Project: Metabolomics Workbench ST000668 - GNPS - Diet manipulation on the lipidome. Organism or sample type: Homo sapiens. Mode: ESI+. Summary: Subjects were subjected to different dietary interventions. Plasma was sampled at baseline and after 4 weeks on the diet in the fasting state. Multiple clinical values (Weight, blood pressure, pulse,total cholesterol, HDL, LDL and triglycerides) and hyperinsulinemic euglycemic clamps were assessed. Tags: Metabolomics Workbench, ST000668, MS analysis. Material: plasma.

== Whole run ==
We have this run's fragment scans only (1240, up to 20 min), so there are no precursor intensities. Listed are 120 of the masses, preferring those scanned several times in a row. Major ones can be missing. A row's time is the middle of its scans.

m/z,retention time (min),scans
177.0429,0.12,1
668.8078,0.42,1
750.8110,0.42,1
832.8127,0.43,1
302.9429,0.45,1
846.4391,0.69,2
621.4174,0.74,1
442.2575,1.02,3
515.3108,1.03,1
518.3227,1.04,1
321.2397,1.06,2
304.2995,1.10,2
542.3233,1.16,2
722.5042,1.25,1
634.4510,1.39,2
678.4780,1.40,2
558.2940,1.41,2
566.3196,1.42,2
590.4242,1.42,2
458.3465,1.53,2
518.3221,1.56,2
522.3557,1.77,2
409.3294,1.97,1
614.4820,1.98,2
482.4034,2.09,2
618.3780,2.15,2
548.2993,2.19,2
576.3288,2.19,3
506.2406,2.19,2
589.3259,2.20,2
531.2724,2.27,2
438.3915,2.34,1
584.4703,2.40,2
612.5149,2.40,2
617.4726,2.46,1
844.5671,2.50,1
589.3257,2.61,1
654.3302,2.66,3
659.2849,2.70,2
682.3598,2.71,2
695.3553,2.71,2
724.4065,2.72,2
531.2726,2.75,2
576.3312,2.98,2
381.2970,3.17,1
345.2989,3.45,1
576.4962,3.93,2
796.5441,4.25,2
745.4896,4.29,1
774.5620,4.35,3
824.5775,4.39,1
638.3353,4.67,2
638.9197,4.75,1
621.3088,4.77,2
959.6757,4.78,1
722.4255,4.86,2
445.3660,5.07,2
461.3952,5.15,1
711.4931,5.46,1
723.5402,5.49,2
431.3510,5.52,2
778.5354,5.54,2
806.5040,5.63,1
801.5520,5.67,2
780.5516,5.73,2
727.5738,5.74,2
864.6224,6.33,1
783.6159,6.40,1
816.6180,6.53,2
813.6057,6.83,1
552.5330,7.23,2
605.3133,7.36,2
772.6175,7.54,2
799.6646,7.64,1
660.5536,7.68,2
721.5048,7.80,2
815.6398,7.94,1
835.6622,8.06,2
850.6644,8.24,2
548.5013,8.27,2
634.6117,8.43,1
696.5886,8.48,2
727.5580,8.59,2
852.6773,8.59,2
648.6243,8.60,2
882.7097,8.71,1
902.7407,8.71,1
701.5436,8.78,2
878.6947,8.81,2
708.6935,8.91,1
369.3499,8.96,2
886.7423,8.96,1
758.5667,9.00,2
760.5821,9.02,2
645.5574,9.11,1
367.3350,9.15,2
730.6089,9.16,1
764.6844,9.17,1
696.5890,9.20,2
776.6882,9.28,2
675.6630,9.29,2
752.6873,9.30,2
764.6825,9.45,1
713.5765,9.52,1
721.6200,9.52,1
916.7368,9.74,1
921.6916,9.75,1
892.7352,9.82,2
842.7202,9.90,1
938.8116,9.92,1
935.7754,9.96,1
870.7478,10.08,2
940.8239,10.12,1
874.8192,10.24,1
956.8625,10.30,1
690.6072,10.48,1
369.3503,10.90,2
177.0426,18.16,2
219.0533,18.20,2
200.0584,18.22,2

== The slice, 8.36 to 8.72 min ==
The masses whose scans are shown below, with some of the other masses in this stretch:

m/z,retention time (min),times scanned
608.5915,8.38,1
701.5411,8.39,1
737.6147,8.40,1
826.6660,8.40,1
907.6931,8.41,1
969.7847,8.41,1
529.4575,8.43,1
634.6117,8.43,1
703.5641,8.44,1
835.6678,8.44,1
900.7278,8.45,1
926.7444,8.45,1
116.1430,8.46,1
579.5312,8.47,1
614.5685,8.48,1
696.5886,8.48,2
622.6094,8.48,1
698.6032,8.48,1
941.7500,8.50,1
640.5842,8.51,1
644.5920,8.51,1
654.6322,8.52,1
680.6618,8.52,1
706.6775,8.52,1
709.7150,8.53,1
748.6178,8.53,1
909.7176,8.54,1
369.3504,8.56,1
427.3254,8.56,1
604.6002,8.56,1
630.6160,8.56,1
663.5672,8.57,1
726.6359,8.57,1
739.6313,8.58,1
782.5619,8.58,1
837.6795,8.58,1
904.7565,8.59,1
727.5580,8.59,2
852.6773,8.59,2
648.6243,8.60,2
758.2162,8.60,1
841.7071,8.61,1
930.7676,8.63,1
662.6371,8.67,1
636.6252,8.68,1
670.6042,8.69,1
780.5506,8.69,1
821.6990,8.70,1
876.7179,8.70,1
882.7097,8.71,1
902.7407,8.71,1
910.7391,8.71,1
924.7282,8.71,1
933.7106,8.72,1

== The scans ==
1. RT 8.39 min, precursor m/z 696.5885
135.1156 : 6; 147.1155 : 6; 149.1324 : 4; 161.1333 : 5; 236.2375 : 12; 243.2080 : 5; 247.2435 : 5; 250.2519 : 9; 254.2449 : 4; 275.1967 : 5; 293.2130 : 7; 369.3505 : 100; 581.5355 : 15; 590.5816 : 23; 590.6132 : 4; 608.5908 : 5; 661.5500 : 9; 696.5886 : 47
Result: Ion C45H78NO4+, likely [M+NH4]+ of C45H74O4; structure open. Confidence 0.73. Class: Steroids and steroid derivatives.
Peaks: 135.1156 = C10H15+ | 147.1155 = C11H15+ | 149.1324 = C11H17+ | 236.2375 = C16H30N+ | 250.2519 = C17H32N+ | 369.3505 = C27H45+ | 661.5500 = C45H73O3+ (loss of H2O + NH3) | 696.5886 = precursor

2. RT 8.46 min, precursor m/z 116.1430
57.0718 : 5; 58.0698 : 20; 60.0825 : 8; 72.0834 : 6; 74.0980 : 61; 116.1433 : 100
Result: Tentative composition C7H18N+. This spectrum alone may not be enough to confirm it.

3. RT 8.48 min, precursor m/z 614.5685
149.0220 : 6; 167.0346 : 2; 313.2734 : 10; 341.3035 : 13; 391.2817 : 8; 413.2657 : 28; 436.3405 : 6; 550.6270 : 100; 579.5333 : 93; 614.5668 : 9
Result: Composition C37H76NO5+; not identified further. Some main peaks are unassigned, so the spectrum may be mixed.

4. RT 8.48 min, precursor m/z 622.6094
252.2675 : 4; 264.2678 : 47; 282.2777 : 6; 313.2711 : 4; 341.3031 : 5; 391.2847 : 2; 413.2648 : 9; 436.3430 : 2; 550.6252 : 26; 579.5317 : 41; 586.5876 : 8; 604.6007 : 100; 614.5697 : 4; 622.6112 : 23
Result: The fragments point to ceramide: Cer 18:1;O2/22:0, C40H79NO3, [M+H]+. Double-bond positions are not determined.
Peaks: 252.2675 = C17H34N+ | 264.2678 = C18H34N+ | 282.2777 = C18H36NO+ | 313.2711 = C19H37O3+ | 341.3031 = C21H41O3+ | 550.6252 = C38H80N+ (loss of C2O3) | 586.5876 = C40H76NO+ (loss of 2 H2O) | 604.6007 = C40H78NO2+ (loss of H2O) | 622.6112 = precursor

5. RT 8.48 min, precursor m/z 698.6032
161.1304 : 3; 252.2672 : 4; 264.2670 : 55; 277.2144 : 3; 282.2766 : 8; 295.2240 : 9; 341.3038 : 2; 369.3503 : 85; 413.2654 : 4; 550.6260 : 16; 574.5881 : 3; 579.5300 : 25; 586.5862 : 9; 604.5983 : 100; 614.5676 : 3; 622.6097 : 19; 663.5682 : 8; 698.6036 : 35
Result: Composition C45H80NO4+; not identified further. Confidence 0.91. Class: Steroids and steroid derivatives. This scan alone may not settle the call.
Peaks: 252.2672 = C17H34N+ | 264.2670 = C18H34N+ | 282.2766 = C18H36NO+ | 295.2240 = C18H31O3+ | 369.3503 = C27H45+ | 579.5300 = C37H71O4+ | 586.5862 = C40H76NO+ | 663.5682 = C45H75O3+ (loss of H2O + NH3) | 698.6036 = precursor

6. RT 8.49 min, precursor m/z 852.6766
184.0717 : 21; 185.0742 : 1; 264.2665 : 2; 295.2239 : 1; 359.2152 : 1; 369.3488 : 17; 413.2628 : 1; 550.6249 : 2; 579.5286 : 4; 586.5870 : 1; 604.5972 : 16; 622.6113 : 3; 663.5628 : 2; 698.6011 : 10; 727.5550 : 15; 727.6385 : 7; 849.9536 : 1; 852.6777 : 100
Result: ether phosphatidylcholine; PC O-42:4; C50H94NO7P; [M+H]+.
Peaks: 184.0717 = C5H15NO4P+ | 264.2665 = C18H34N+ | 295.2239 = C18H31O3+ | 369.3488 = C27H45+ | 550.6249 = C38H80N+ | 586.5870 = C40H76NO+ | 604.5972 = C40H78NO2+ | 622.6113 = C40H80NO3+ | 663.5628 = C38H80O6P+ | 852.6777 = precursor

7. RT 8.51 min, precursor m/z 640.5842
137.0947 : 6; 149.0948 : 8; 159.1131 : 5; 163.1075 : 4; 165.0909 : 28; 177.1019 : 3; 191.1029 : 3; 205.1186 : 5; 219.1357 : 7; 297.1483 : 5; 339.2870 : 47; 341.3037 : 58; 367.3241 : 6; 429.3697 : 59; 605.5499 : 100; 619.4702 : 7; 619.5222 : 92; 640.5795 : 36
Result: Lipid: DG 18:0_18:1 (C39H74O5, [M+NH4]+). Chain lengths come from the fragments; sn-positions and double-bond positions are open.
Peaks: 137.0947 = C9H13O+ | 149.0948 = C10H13O+ | 165.0909 = C10H13O2+ | 219.1357 = C14H19O2+ | 339.2870 = C21H39O3+ | 341.3037 = C21H41O3+ | 605.5499 = C39H73O4+ (loss of H2O + NH3) | 640.5795 = precursor

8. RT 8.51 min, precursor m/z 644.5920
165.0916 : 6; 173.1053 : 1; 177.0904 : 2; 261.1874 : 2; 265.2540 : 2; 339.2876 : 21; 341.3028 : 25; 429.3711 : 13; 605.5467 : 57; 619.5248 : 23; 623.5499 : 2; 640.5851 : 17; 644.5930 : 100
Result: Comes out with scan 4, and the two masses fit one molecule, C40H79NO3, as [M+H]+ there and [M+Na]+ here. So this ion is probably C40H79NNaO3+.

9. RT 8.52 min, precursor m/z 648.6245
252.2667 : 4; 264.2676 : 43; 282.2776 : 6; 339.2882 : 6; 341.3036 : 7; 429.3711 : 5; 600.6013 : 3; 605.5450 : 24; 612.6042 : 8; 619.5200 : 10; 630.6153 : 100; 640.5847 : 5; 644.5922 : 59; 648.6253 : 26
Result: Fragments are those of a ceramide. Mass fits Cer 18:1;O2/24:1, C42H81NO3, as [M+H]+.
Peaks: 264.2676 = C18H34N+ | 282.2776 = C18H36NO+ | 339.2882 = C21H39O3+ | 341.3036 = C21H41O3+ | 612.6042 = C42H78NO+ (loss of 2 H2O) | 630.6153 = C42H80NO2+ (loss of H2O) | 648.6253 = precursor

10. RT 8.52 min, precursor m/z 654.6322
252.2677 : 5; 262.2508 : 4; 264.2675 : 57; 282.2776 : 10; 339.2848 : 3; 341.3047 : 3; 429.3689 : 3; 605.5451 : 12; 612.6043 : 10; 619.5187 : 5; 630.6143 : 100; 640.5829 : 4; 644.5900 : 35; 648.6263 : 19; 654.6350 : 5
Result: Tentative composition C41H84NO4+. Some main peaks are unassigned, so the spectrum may be mixed.

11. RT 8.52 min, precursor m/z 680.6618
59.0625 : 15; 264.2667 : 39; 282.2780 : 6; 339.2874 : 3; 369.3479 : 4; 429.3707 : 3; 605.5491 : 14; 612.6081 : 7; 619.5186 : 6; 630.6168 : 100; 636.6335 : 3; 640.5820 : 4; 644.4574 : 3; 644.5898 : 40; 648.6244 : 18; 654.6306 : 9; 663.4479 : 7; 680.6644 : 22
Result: Reads as inorganic or metal-containing ion. This scan alone may not settle the call. Confidence 0.75.

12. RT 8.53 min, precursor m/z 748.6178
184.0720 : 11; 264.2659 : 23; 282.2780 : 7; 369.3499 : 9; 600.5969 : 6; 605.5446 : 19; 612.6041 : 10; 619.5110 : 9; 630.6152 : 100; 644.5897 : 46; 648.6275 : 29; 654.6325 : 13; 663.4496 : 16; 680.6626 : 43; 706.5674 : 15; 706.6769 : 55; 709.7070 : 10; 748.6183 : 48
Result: Tentative composition C42H87NO7P+.

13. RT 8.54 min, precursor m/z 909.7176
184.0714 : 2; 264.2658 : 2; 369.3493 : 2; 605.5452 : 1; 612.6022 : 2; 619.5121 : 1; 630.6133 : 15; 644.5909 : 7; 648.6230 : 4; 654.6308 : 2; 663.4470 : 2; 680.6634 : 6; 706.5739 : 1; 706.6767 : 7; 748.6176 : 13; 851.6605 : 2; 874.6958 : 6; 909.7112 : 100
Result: Tentative composition C55H98NaO8+. Another ion of the same compound would help confirm this. Confidence 0.77.
Peaks: 619.5121 = C35H71O8+ | 648.6230 = C46H80O+• | 909.7112 = precursor

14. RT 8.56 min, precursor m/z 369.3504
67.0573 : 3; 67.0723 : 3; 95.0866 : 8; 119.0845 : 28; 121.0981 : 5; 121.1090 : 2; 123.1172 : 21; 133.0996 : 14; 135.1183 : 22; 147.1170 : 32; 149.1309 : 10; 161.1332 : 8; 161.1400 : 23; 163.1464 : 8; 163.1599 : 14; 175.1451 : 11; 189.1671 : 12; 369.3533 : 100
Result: Composition C27H45+; not identified further. Confidence 0.98.
Peaks: 119.0845 = C9H11+ | 123.1172 = C9H15+ | 133.0996 = C10H13+ | 147.1170 = C11H15+ | 149.1309 = C11H17+ | 163.1464 = C12H19+ | 369.3533 = precursor

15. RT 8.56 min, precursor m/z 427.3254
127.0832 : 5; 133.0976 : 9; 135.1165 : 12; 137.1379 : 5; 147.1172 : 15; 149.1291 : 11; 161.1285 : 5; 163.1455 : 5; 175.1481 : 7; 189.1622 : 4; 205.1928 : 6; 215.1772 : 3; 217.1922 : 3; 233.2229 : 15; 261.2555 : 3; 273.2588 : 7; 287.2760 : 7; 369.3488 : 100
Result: Fragments with one fitting formula: 147.1172 C11H15+, 135.1165 C10H15+.

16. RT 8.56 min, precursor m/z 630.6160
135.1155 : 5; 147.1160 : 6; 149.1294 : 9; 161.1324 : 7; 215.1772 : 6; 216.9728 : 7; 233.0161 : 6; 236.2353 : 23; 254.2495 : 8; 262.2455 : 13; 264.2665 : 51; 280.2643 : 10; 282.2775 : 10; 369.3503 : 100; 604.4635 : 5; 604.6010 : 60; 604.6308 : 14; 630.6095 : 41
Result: Tentative composition C42H80NO2+. Confidence 0.77.
Peaks: 135.1155 = C10H15+ | 147.1160 = C11H15+ | 161.1324 = C12H17+ | 215.1772 = C16H23+ | 236.2353 = C16H30N+ | 264.2665 = C18H34N+ | 280.2643 = C18H34NO+ | 282.2775 = C18H36NO+ | 604.6010 = C40H78NO2+ (loss of C2H2) | 630.6095 = precursor

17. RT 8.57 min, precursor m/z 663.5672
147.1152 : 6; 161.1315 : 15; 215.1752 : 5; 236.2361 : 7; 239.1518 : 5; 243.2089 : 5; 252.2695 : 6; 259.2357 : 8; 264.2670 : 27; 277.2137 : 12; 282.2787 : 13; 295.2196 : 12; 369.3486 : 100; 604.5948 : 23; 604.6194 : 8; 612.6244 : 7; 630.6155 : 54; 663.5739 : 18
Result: Ion C45H75O3+, likely [M+H]+ of C45H74O3; structure open.

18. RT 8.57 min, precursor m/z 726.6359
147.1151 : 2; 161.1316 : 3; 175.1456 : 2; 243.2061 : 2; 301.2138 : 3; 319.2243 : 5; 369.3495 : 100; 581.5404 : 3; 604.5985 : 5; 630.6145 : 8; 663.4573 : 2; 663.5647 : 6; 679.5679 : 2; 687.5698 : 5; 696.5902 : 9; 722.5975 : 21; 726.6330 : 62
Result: Tentative composition C47H84NO4+. This scan alone may not settle the call. Confidence 0.79.
Peaks: 319.2243 = C20H31O3+ | 369.3495 = C27H45+ | 604.5985 = C40H78NO2+ | 630.6145 = C42H80NO2+ (loss of C5H4O2) | 663.5647 = C45H75O3+ | 696.5902 = C45H78NO4+ (loss of C2H6) | 726.6330 = precursor

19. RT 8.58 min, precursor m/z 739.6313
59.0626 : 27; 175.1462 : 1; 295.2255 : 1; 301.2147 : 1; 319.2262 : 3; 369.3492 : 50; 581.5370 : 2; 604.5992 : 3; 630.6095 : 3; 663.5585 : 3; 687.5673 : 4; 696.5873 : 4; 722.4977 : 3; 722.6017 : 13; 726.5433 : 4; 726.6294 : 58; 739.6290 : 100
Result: Tentative composition C47H83N2O4+. Another ion of the same compound would help confirm this. Confidence 0.82.
Peaks: 319.2262 = C20H31O3+ | 369.3492 = C27H45+ | 604.5992 = C40H78NO2+ | 696.5873 = C45H78NO4+ (loss of C2H5N) | 722.6017 = C47H80NO4+ (loss of NH3) | 726.6294 = C46H82N2O4+• | 739.6290 = precursor

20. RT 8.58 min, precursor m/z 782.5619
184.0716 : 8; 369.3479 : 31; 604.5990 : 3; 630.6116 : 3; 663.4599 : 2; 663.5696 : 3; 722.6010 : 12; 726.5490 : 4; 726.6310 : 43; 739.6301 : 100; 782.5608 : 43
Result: Composition C42H82NNaO8P+; not identified further. Another ion of the same compound would help confirm this. Some main peaks are unassigned, so the spectrum may be mixed.

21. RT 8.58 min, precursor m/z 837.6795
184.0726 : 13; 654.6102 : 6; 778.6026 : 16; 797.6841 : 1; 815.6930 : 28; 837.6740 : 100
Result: Tentative composition C47H95N2NaO6P+. Confidence 0.82.
Peaks: 778.6026 = C44H86NNaO6P+ (loss of C3H9N) | 837.6740 = precursor

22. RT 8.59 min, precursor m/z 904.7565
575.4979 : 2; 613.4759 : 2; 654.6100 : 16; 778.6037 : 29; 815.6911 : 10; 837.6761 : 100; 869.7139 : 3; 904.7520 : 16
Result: Composition C55H102NO8+; not identified further.

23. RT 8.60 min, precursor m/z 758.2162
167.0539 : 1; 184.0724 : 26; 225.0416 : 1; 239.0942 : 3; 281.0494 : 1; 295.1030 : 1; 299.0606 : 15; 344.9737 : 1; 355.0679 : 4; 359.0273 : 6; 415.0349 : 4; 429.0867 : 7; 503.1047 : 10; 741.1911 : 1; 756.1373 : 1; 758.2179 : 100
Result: Reads as siloxane background ion. Confidence 0.95.

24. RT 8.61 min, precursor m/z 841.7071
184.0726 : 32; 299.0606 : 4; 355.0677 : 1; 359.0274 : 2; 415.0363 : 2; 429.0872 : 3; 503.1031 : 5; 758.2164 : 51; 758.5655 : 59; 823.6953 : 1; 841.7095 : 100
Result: Tentative composition C49H98N2O6P+.

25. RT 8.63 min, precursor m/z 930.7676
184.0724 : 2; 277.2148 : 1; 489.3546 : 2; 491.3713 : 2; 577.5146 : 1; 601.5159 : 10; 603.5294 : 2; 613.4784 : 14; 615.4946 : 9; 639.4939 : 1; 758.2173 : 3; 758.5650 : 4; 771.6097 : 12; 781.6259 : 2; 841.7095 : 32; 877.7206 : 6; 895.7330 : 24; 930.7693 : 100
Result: Ion C57H104NO8+, likely [M+NH4]+ of C57H100O8; structure open. Confidence 0.90. Class: Glycerolipids.
Peaks: 277.2148 = C18H29O2+ | 489.3546 = C30H49O5+ | 491.3713 = C30H51O5+ | 601.5159 = C39H69O4+ | 603.5294 = C39H71O4+ | 613.4784 = C39H65O5+ | 615.4946 = C39H67O5+ | 758.5650 = C46H78O8+• | 771.6097 = C48H83O7+ | 841.7095 = C57H93O4+ | 877.7206 = C57H97O6+ (loss of 2 H2O + NH3) | 895.7330 = C57H99O7+ (loss of H2O + NH3) | 930.7693 = precursor

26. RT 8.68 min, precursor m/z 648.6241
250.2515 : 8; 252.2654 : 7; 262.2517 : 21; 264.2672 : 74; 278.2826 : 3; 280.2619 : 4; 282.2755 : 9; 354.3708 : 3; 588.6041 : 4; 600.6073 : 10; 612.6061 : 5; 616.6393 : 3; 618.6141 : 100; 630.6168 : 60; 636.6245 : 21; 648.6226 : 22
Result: [M+H]+ of Cer 18:1;O2/24:1, C42H81NO3 (rule-based lipid annotation).
Peaks: 250.2515 = C17H32N+ | 262.2517 = C18H32N+ | 264.2672 = C18H34N+ | 280.2619 = C18H34NO+ | 588.6041 = C40H78NO+ (loss of C2H4O2) | 600.6073 = C41H78NO+ (loss of CH4O2) | 612.6061 = C42H78NO+ (loss of 2 H2O) | 618.6141 = C41H80NO2+ (loss of CH2O) | 630.6168 = C42H80NO2+ (loss of H2O) | 648.6226 = precursor

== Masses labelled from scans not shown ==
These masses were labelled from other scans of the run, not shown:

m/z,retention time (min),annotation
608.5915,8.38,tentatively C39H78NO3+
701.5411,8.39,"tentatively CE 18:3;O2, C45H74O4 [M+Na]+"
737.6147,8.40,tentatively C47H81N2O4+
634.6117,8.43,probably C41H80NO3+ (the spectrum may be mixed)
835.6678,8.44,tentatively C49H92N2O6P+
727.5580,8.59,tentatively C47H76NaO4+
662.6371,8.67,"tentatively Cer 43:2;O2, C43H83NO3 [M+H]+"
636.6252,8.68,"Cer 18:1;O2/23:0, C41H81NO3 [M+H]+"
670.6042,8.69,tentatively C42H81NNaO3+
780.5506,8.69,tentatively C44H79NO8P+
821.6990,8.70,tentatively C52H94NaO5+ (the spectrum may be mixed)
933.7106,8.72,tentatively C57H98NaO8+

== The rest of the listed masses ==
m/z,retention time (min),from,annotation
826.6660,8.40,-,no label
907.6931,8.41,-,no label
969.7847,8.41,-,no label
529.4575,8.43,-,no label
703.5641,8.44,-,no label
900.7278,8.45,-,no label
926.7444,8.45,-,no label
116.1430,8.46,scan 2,tentatively C7H18N+
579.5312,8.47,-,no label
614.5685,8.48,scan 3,probably C37H76NO5+ (the spectrum may be mixed)
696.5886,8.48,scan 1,probably C45H74O4 [M+NH4]+
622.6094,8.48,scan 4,"Cer 18:1;O2/22:0, C40H79NO3 [M+H]+"
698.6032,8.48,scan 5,probably C45H80NO4+
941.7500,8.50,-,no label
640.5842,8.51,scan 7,"DG 18:0_18:1, C39H74O5 [M+NH4]+"
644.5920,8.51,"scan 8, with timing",probably [M+Na]+ of the molecule that gives 622.6094 (Cer 18:1;O2/22:0)
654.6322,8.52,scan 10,tentatively C41H84NO4+ (the spectrum may be mixed)
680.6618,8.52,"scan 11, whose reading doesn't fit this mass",no label
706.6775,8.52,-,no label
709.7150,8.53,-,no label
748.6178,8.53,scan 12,tentatively C42H87NO7P+
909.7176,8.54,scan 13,tentatively C55H98NaO8+
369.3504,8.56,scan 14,C27H45+
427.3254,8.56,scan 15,no label
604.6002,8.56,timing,probably [M+H-H2O]+ of the molecule that gives 622.6094 (Cer 18:1;O2/22:0)
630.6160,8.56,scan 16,tentatively C42H80NO2+
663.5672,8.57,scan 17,probably C45H74O3 [M+H]+
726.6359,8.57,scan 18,tentatively C47H84NO4+
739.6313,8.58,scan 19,tentatively C47H83N2O4+
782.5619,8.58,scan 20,probably C42H82NNaO8P+ (the spectrum may be mixed)
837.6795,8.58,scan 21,tentatively C47H95N2NaO6P+
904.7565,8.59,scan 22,probably C55H102NO8+
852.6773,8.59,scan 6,"PC O-42:4, C50H94NO7P [M+H]+"
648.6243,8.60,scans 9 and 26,"Cer 18:1;O2/24:1, C42H81NO3 [M+H]+"
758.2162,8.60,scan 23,probably a siloxane background ion
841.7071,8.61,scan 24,tentatively C49H98N2O6P+
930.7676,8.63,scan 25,probably C57H100O8 [M+NH4]+
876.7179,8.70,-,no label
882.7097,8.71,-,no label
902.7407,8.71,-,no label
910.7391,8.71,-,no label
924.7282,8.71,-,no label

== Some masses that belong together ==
- At 8.48 min, 3 masses probably come from one molecule, Cer 18:1;O2/22:0 (C40H79NO3): 622.6094 [M+H]+, 644.5920 [M+Na]+ and 604.6002 [M+H-H2O]+.